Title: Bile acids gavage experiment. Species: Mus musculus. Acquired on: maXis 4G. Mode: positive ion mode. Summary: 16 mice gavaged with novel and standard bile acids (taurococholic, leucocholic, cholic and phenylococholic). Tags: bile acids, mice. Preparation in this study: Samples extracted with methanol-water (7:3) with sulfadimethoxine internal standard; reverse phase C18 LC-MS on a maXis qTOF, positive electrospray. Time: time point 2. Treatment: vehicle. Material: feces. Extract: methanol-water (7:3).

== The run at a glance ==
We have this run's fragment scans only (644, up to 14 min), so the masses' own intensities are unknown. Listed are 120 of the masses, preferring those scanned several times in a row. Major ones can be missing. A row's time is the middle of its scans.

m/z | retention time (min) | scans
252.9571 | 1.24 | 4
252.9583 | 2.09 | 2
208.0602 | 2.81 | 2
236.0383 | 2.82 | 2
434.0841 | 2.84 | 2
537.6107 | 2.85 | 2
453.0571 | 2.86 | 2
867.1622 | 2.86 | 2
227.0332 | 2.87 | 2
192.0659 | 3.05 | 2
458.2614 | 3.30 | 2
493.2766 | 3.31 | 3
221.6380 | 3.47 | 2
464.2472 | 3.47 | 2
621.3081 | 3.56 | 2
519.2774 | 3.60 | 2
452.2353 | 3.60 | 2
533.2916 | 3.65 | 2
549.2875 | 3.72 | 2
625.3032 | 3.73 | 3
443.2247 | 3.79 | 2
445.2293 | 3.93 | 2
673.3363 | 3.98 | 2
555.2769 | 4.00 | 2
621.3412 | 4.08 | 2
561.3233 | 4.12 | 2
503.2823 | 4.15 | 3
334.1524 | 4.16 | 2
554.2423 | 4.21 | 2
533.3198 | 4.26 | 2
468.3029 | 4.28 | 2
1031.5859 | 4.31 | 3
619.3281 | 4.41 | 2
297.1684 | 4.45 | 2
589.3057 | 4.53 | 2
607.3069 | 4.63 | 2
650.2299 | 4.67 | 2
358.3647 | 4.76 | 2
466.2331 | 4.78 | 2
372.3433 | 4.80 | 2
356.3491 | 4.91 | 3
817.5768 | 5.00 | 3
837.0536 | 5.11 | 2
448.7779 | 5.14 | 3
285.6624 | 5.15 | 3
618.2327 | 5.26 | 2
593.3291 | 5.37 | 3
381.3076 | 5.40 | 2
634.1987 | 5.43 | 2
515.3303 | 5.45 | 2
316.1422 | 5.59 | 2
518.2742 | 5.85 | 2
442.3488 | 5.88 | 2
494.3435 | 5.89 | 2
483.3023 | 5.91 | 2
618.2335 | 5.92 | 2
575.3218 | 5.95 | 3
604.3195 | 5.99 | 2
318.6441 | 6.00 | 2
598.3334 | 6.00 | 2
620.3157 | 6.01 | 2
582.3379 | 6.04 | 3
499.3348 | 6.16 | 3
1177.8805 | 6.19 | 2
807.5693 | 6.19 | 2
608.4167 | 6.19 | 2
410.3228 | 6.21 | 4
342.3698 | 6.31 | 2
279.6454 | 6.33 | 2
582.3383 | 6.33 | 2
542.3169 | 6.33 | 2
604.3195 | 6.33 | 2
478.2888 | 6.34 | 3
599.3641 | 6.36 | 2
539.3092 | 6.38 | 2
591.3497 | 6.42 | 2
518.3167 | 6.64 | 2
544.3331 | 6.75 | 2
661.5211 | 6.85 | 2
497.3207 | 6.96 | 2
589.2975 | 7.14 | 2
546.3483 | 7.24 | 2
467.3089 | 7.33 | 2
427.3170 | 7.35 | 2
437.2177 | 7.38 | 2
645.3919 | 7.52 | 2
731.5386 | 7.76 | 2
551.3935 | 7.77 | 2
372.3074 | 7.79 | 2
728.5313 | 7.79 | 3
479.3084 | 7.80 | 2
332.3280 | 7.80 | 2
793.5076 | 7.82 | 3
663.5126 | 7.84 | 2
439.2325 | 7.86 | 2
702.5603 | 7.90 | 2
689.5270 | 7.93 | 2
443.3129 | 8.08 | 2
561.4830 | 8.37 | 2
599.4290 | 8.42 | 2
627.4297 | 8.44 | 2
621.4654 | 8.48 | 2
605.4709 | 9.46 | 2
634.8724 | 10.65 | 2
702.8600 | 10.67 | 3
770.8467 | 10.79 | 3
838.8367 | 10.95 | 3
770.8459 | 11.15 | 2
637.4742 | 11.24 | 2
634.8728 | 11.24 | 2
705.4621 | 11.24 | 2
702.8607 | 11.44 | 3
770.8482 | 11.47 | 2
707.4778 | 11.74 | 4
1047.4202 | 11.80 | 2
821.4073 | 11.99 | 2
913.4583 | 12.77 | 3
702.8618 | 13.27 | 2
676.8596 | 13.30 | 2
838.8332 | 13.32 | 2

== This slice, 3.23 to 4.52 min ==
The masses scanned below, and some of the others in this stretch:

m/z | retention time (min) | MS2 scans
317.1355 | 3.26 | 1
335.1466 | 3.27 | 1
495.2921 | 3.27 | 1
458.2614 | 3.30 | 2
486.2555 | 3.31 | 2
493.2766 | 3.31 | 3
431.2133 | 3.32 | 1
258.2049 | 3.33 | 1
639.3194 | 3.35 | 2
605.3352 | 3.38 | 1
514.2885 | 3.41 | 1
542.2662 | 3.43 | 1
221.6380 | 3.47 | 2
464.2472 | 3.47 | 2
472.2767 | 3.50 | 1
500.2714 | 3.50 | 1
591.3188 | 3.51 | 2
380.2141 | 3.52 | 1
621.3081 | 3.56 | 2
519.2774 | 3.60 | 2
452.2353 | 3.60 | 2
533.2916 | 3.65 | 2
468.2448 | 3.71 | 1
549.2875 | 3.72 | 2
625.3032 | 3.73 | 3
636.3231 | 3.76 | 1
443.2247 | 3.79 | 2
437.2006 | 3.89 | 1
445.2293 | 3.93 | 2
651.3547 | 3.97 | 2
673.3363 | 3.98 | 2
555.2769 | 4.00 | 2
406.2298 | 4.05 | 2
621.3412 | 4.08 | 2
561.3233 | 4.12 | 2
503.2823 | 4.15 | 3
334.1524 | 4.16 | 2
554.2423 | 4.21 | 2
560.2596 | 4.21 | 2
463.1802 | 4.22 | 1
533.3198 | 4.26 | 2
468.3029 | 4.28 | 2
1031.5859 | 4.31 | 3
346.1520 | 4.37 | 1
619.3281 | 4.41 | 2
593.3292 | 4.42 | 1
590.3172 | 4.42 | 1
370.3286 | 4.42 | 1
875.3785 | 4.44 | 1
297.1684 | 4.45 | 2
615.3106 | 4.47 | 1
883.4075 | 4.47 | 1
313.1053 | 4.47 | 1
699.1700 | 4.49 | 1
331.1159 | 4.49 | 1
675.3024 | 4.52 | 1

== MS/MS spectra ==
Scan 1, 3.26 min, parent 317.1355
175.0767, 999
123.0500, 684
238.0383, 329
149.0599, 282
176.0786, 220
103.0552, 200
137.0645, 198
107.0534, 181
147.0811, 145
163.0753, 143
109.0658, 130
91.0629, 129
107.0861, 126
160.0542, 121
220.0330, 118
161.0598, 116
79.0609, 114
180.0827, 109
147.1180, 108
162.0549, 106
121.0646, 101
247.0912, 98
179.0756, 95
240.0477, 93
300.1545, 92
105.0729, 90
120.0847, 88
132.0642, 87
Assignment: Tentative composition C18H21O5+. Estimated probability 0.57.
Candidates for C18H20O5 [M+H]+, with the chance of each: 0.22 C=C(C)C1Oc2cc(O)c(C(C)=O)cc2C1OC(=O)C(C)=CC; 0.78 something else

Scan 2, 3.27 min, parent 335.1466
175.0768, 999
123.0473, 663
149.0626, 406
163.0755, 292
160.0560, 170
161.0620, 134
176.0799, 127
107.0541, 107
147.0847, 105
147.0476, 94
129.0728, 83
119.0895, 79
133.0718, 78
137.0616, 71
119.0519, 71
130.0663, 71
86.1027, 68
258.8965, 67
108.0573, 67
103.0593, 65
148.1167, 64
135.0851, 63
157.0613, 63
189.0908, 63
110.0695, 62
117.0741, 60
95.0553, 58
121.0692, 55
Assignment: C18H23O6+; most likely C18H22O6 as [M+H]+. No structure assigned. Some main peaks are unassigned, so the spectrum may be mixed.

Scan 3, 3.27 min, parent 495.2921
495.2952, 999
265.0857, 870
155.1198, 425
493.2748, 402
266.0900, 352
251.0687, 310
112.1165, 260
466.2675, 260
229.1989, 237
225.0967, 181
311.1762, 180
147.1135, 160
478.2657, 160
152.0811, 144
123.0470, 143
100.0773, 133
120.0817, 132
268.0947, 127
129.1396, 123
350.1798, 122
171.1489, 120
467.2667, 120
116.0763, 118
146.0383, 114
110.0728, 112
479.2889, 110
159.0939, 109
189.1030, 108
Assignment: Losses from the precursor: C2H4 to 467.2667. C28H39N4O4+; most likely C28H38N4O4 as [M+H]+. No structure assigned. A better scan would help confirm this. Estimated probability 0.74.

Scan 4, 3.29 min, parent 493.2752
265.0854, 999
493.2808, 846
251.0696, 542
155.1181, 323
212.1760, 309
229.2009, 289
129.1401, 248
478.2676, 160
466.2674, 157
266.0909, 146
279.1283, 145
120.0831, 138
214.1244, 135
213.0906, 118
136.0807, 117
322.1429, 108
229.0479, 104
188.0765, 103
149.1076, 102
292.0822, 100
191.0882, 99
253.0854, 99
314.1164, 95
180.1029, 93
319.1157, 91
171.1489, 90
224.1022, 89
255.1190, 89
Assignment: Losses from the precursor: HCN to 466.2674. C28H37N4O4+; most likely C28H36N4O4 as [M+H]+. No structure assigned. A better scan would help confirm this. Estimated probability 0.84.
Candidates for C28H36N4O4 [M+H]+, with the chance of each: 0.28 O=C1C2c3cc(ccc3OC2c2ccc(O)cc2)C2CC(O)=NCCCN1CCCCNCCCN2; 0.10 O=C1CC2NCCCNCCCCN(CCCN1)C(=O)C=Cc1ccc(O)c(c1)Oc1ccc2cc1; 0.09 O=C1CC2NCCCNCCCCN(CCCN1)C(=O)C1c3c(cccc32)OC1c1ccc(O)cc1; 0.05 O=C1CC2NCCCCNCCCN(CCCN1)C(=O)C1c3cc2ccc3OC1c1ccc(O)cc1; 0.48 something else

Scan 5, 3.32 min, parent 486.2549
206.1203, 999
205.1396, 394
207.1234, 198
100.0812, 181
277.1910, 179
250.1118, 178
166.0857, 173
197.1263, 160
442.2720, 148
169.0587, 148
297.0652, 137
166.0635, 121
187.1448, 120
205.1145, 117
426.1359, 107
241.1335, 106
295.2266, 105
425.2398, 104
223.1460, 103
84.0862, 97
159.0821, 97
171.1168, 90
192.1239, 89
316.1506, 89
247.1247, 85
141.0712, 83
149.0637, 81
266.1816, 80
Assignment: Small ions: 171.1168 C13H15+, 141.0712 C11H9+. Formula: undetermined. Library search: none.

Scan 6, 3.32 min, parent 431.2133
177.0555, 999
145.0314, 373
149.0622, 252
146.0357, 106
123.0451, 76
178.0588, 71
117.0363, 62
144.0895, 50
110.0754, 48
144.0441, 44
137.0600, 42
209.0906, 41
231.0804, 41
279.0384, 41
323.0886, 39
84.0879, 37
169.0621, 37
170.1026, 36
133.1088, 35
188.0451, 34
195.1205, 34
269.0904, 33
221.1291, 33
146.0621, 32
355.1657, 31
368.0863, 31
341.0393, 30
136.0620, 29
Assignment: Tentative composition C23H31N2O6+. A better scan would help confirm this. Estimated probability 0.73.

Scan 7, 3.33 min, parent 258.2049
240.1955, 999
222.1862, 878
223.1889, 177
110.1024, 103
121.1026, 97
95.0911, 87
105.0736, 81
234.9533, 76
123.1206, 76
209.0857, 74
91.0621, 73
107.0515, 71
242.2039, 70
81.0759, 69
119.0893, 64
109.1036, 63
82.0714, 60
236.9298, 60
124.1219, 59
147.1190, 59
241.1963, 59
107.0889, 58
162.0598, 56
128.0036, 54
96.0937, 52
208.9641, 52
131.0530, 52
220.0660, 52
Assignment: Losses from the precursor: H2O to 240.1955, 2 H2O to 222.1862. C14H28NO3+; most likely C14H27NO3 as [M+H]+. No structure assigned. Estimated probability 0.89.
Candidates for C14H27NO3 [M+H]+, with the chance of each: 0.12 CC1NC(CCCCCCCC(=O)O)CCC1O; 0.88 something else

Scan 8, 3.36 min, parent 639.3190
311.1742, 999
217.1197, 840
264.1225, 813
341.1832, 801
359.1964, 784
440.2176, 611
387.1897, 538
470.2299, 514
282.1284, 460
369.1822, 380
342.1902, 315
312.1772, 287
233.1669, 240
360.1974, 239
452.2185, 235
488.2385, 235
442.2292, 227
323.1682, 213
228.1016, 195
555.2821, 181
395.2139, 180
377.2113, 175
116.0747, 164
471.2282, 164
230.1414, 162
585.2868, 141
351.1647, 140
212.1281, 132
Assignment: C30H47N4O11+; most likely C30H46N4O11 as [M+H]+. No structure assigned. Estimated probability 0.89.
Candidates for C30H46N4O11 [M+H]+, with the chance of each: 0.15 CC(C)CC(NC(=O)C(Cc1ccccc1)NCC(=O)C(O)C(O)C(O)CO)C(=O)NC(C(=O)N1CCCC1C(=O)O)C(C)O (in silico); 0.85 something else

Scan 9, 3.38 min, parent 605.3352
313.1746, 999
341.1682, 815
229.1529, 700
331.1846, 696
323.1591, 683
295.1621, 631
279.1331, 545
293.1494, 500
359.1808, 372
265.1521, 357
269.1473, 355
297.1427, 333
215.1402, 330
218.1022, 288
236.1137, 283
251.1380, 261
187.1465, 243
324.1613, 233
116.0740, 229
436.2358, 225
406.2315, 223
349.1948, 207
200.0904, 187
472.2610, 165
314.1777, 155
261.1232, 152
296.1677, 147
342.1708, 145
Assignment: C27H49N4O11+; most likely C27H48N4O11 as [M+H]+. No structure assigned. Estimated probability 0.90. Likely class: Carboxylic acids and derivatives.

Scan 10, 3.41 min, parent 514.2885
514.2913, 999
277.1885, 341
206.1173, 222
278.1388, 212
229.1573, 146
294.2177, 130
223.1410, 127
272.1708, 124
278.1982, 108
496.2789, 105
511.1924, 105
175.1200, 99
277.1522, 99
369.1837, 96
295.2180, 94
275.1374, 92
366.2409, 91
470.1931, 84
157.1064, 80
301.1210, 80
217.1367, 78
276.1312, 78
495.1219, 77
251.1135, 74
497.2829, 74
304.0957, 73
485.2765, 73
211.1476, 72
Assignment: Losses from the precursor: H2O to 496.2789. Ranked ion formulas (unconfirmed): C28H40N3O6+, score 0.36. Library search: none.

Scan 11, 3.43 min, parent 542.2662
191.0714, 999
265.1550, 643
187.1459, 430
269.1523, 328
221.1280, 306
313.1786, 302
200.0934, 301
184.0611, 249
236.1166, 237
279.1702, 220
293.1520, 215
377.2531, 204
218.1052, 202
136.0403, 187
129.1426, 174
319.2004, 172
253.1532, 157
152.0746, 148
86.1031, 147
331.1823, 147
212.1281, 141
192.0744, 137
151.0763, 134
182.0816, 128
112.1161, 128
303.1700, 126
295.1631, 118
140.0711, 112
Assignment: C25H40N3O10+; most likely C25H39N3O10 as [M+H]+. No structure assigned. Estimated probability 0.78.
Candidates for C25H39N3O10 [M+H]+, with the chance of each: 0.11 CC(C)CC(NC(=O)C(NCC(=O)C(O)C(O)C(O)CO)C(C)O)C(=O)NC(Cc1ccccc1)C(=O)O (in silico); 0.07 CCC(C)C(NC(=O)C(NCC(=O)C(O)C(O)C(O)CO)C(C)O)C(=O)NC(Cc1ccccc1)C(=O)O (in silico); 0.82 something else

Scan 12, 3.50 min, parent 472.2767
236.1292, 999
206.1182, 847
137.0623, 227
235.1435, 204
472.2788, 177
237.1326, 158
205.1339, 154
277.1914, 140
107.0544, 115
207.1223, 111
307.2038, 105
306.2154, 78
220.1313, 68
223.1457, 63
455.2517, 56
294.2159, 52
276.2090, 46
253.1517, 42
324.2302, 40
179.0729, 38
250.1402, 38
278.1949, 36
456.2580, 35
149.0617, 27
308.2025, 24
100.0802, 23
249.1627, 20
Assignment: Tentative composition C26H38N3O5+. Estimated probability 0.64.
Candidates for C26H37N3O5 [M+H]+, with the chance of each: 0.07 COc1cc(CCC(=O)NCCCN(CCCCN)C(=O)CCc2ccc(O)cc2)ccc1O (in silico); 0.03 COc1cc(CCC(=O)NCCCCNCCCNC(=O)CCc2ccc(O)cc2)ccc1O (in silico); 0.90 something else

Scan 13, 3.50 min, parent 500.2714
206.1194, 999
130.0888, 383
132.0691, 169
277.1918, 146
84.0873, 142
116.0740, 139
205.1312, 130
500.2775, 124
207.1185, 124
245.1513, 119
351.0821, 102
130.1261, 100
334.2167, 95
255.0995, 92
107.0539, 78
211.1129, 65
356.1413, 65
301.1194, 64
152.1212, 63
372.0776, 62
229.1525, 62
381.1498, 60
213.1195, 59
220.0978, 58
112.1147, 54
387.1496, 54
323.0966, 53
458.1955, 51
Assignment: Tentative composition C27H38N3O6+. Estimated probability 0.64.
Candidates for C27H37N3O6 [M+H]+, with the chance of each: 0.16 O=C(CO)NCCCCN(CCCNC(=O)CCc1ccc(O)cc1)C(=O)CCc1ccc(O)cc1 (in silico); 0.84 something else

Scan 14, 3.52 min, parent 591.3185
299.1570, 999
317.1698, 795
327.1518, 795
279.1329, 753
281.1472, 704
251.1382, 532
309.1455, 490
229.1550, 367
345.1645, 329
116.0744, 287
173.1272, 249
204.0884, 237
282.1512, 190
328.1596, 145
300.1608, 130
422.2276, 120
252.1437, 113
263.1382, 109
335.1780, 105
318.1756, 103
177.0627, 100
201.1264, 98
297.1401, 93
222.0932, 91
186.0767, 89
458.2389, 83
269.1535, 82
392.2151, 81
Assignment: C26H47N4O11+; most likely C26H46N4O11 as [M+H]+. No structure assigned. Estimated probability 0.74.

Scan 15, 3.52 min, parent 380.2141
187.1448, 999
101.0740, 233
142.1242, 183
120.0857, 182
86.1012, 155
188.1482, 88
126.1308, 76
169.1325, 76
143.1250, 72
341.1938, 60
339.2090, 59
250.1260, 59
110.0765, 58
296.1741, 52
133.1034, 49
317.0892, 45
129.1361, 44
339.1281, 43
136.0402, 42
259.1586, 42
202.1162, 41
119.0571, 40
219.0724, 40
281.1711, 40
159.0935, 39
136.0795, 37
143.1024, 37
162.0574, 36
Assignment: C19H30N3O5+; most likely C19H29N3O5 as [M+H]+. No structure assigned. A better scan would help confirm this. Estimated probability 0.74.
Candidates for C19H29N3O5 [M+H]+, with the chance of each: 0.14 Thr-Leu-Phe, CC(C)CC(NC(=O)C(N)C(C)O)C(=O)NC(Cc1ccccc1)C(=O)O; 0.07 Leu-Thr-Phe, CC(C)CC(N)C(=O)NC(C(=O)NC(Cc1ccccc1)C(=O)O)C(C)O; 0.07 Thr-Ile-Phe, CCC(C)C(NC(=O)C(N)C(C)O)C(=O)NC(Cc1ccccc1)C(=O)O; 0.05 Leu-Phe-Thr, CC(C)CC(N)C(=O)NC(Cc1ccccc1)C(=O)NC(C(=O)O)C(C)O; 0.67 something else

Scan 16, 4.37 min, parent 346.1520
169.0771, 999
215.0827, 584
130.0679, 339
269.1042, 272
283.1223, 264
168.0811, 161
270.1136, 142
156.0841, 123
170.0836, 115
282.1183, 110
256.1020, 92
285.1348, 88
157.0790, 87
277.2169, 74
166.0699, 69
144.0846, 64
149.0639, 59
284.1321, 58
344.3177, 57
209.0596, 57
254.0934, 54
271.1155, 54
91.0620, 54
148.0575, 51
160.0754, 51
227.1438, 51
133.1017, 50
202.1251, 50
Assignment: Tentative composition C21H20N3O2+. Estimated probability 0.58.
Candidates for C21H19N3O2 [M+H]+, with the chance of each: 0.35 O=C(O)C1Cc2c([nH]c3ccccc23)C(Cc2c[nH]c3ccccc23)N1; 0.07 O=C(O)C1Cc2c([nH]c3ccccc23)C(Cc2cc3ccccc3[nH]2)N1; 0.04 Cc1cccc(NC(=O)CC2Nc3cccc4cccc(c34)NC2=O)c1; 0.54 something else

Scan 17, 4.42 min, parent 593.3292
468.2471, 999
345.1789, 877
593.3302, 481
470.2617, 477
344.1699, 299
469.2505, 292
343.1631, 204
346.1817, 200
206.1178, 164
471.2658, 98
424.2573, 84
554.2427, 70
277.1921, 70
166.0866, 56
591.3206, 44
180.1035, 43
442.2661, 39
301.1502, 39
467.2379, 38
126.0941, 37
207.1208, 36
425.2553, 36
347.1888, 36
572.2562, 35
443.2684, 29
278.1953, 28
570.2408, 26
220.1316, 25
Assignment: [M+H]+ of C33H44N4O6; best candidate, uncertain: Urobilinogen, CCC1=C(C)C(Cc2[nH]c(Cc3[nH]c(CC4NC(=O)C(C)=C4CC)c(C)c3CCC(=O)O)c(CCC(=O)O)c2C)NC1=O. Estimated probability 0.57. Likely class: Tetrapyrroles and derivatives.
Candidates for C33H44N4O6 [M+H]+, with the chance of each: 0.57 Urobilinogen, CCC1=C(C)C(Cc2[nH]c(Cc3[nH]c(CC4NC(=O)C(C)=C4CC)c(C)c3CCC(=O)O)c(CCC(=O)O)c2C)NC1=O; 0.04 CCC=C(C)C(Cc1[nH]c(C=C2N=C(CC3NC(=O)C(C)=C3CC)C(C)=C2CCC(=O)O)c(CCC(=O)O)c1C)NC=O; 0.04 CCC1=C(C)C(Cc2[nH]c(Cc3[nH]c(CC4NC(=O)C(CC)=C4C)c(C)c3CCC(=O)O)c(CCC(=O)O)c2C)NC1=O; 0.35 something else

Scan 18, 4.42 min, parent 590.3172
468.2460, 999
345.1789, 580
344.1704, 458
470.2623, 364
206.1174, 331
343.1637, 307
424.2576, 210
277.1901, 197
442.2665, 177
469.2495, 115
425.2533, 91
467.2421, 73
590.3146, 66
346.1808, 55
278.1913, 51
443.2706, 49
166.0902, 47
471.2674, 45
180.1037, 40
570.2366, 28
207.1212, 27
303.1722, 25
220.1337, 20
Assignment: Tentative composition C30H50NNaO7P+. The call may need more than this one scan. Estimated probability 0.52.

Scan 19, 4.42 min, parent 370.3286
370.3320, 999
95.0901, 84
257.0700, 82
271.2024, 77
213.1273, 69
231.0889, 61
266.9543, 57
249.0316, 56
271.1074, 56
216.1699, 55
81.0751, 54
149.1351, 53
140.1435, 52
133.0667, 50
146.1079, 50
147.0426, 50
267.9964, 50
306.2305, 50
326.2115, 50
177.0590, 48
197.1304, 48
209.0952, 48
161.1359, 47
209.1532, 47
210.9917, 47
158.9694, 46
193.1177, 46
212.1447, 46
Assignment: Tentative composition C22H44NO3+. A better scan would help confirm this.

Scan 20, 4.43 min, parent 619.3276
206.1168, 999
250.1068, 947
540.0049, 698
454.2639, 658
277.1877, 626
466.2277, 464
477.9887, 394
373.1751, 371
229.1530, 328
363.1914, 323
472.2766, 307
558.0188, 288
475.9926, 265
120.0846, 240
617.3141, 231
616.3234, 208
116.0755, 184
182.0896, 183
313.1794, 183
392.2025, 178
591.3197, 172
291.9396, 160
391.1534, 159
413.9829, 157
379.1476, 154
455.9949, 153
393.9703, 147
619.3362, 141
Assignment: Tentative composition C31H47N4O9+. A better scan would help confirm this. Estimated probability 0.68.

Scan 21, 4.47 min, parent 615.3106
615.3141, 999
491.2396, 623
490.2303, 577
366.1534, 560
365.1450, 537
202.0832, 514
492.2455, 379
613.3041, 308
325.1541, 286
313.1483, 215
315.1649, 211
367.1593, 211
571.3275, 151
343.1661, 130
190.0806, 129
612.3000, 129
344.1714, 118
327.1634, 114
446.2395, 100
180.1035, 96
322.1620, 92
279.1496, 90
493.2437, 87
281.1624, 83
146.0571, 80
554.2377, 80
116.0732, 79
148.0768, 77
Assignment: Elutes with scan 17, and the two masses fit one molecule, C33H44N4O6, as [M+H]+ there and [M+Na]+ here. Losses from the precursor: CO2 to 571.3275. [M+Na]+ of C33H44N4O6; best candidate, uncertain: Urobilinogen, CCC1=C(C)C(Cc2[nH]c(Cc3[nH]c(CC4NC(=O)C(C)=C4CC)c(C)c3CCC(=O)O)c(CCC(=O)O)c2C)NC1=O. Estimated probability 0.60.
Candidates for C33H44N4O6 [M+Na]+, with the chance of each: 0.60 Urobilinogen, CCC1=C(C)C(Cc2[nH]c(Cc3[nH]c(CC4NC(=O)C(C)=C4CC)c(C)c3CCC(=O)O)c(CCC(=O)O)c2C)NC1=O; 0.05 CCC1=C(C)C(Cc2[nH]c(Cc3[nH]c(CC4NC(=O)C(CC)=C4C)c(C)c3CCC(=O)O)c(CCC(=O)O)c2C)NC1=O; 0.35 something else

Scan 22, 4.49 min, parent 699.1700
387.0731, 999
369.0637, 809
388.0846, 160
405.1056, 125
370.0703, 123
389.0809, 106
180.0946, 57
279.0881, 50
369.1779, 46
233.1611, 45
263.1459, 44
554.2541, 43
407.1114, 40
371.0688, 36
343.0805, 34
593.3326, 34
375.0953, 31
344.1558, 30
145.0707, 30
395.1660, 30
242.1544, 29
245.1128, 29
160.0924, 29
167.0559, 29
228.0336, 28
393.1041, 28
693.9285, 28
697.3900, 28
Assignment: Tentative composition C30H35O19+. A better scan would help confirm this. Estimated probability 0.78.

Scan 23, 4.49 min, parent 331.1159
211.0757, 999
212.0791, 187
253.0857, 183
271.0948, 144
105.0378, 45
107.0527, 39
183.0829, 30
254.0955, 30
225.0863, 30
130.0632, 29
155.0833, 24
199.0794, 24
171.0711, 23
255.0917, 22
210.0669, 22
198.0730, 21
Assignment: Tentative composition C18H19O6+. Another ion of the same compound would help confirm this. Estimated probability 0.75.

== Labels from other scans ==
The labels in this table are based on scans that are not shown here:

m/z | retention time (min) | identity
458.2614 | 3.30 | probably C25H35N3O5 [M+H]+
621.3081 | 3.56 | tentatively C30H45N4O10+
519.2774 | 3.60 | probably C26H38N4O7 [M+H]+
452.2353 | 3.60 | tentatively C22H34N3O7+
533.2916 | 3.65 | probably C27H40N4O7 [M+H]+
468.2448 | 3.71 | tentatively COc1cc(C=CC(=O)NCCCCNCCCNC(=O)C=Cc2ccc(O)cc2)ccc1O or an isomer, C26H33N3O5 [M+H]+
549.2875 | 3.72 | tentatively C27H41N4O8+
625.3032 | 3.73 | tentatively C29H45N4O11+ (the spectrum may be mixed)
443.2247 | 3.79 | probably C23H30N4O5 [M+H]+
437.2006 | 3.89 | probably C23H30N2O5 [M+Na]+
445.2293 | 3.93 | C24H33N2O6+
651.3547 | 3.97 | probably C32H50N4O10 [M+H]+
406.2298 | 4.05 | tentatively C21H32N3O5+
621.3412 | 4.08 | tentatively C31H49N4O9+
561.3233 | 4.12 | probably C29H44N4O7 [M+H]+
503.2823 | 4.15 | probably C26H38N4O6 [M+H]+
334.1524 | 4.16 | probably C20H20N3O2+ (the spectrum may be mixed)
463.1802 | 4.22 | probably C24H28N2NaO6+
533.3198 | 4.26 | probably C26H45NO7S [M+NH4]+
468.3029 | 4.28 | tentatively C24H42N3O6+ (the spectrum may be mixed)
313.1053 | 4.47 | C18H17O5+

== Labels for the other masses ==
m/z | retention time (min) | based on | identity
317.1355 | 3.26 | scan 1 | tentatively C18H21O5+
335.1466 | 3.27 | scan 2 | probably C18H22O6 [M+H]+ (the spectrum may be mixed)
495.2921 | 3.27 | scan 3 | probably C28H38N4O4 [M+H]+
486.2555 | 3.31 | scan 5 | no label
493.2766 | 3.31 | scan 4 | probably C28H36N4O4 [M+H]+
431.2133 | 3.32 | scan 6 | tentatively C23H31N2O6+
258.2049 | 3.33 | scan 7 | probably C14H27NO3 [M+H]+
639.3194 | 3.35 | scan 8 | probably C30H46N4O11 [M+H]+
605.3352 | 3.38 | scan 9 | probably C27H48N4O11 [M+H]+
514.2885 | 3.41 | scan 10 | no label
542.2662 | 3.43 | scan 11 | probably C25H39N3O10 [M+H]+
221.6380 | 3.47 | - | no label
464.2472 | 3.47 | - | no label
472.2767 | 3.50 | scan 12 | tentatively C26H38N3O5+
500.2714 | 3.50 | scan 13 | tentatively C27H38N3O6+
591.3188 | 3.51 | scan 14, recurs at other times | probably C26H46N4O11 [M+H]+ (perhaps background, or a peak's tail)
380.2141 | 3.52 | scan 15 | probably C19H29N3O5 [M+H]+
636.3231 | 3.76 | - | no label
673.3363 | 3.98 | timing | probably [M+Na]+ of the molecule that gives 651.3547 (C32H50N4O10)
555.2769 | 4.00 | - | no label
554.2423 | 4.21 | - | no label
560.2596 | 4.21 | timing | probably [M+2Na-H]+ of the molecule that gives 533.3198 (C26H45NO7S)
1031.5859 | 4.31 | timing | probably [2M+H]+ of the molecule that gives 533.3198 (C26H45NO7S)
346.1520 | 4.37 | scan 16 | tentatively C21H20N3O2+
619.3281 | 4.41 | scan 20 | tentatively C31H47N4O9+
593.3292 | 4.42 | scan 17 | tentatively Urobilinogen, C33H44N4O6 [M+H]+
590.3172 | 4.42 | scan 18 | tentatively C30H50NNaO7P+
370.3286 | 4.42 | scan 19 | tentatively C22H44NO3+
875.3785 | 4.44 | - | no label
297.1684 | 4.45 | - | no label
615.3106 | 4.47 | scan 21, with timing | probably [M+Na]+ of the molecule that gives 593.3292 (tentatively Urobilinogen)
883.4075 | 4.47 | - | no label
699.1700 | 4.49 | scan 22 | tentatively C30H35O19+
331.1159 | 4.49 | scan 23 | tentatively C18H19O6+
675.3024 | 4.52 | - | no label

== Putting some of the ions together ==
- At 3.97 min, 2 masses probably come from one molecule, C32H50N4O10: 651.3547 [M+H]+ and 673.3363 [M+Na]+.
- At 4.26 min, 3 masses probably come from one molecule, C26H45NO7S: 533.3198 [M+NH4]+, 560.2596 [M+2Na-H]+ and 1031.5859 [2M+H]+.
- At 4.42 min, 2 masses probably come from one molecule, tentatively Urobilinogen (C33H44N4O6): 593.3292 [M+H]+ and 615.3106 [M+Na]+.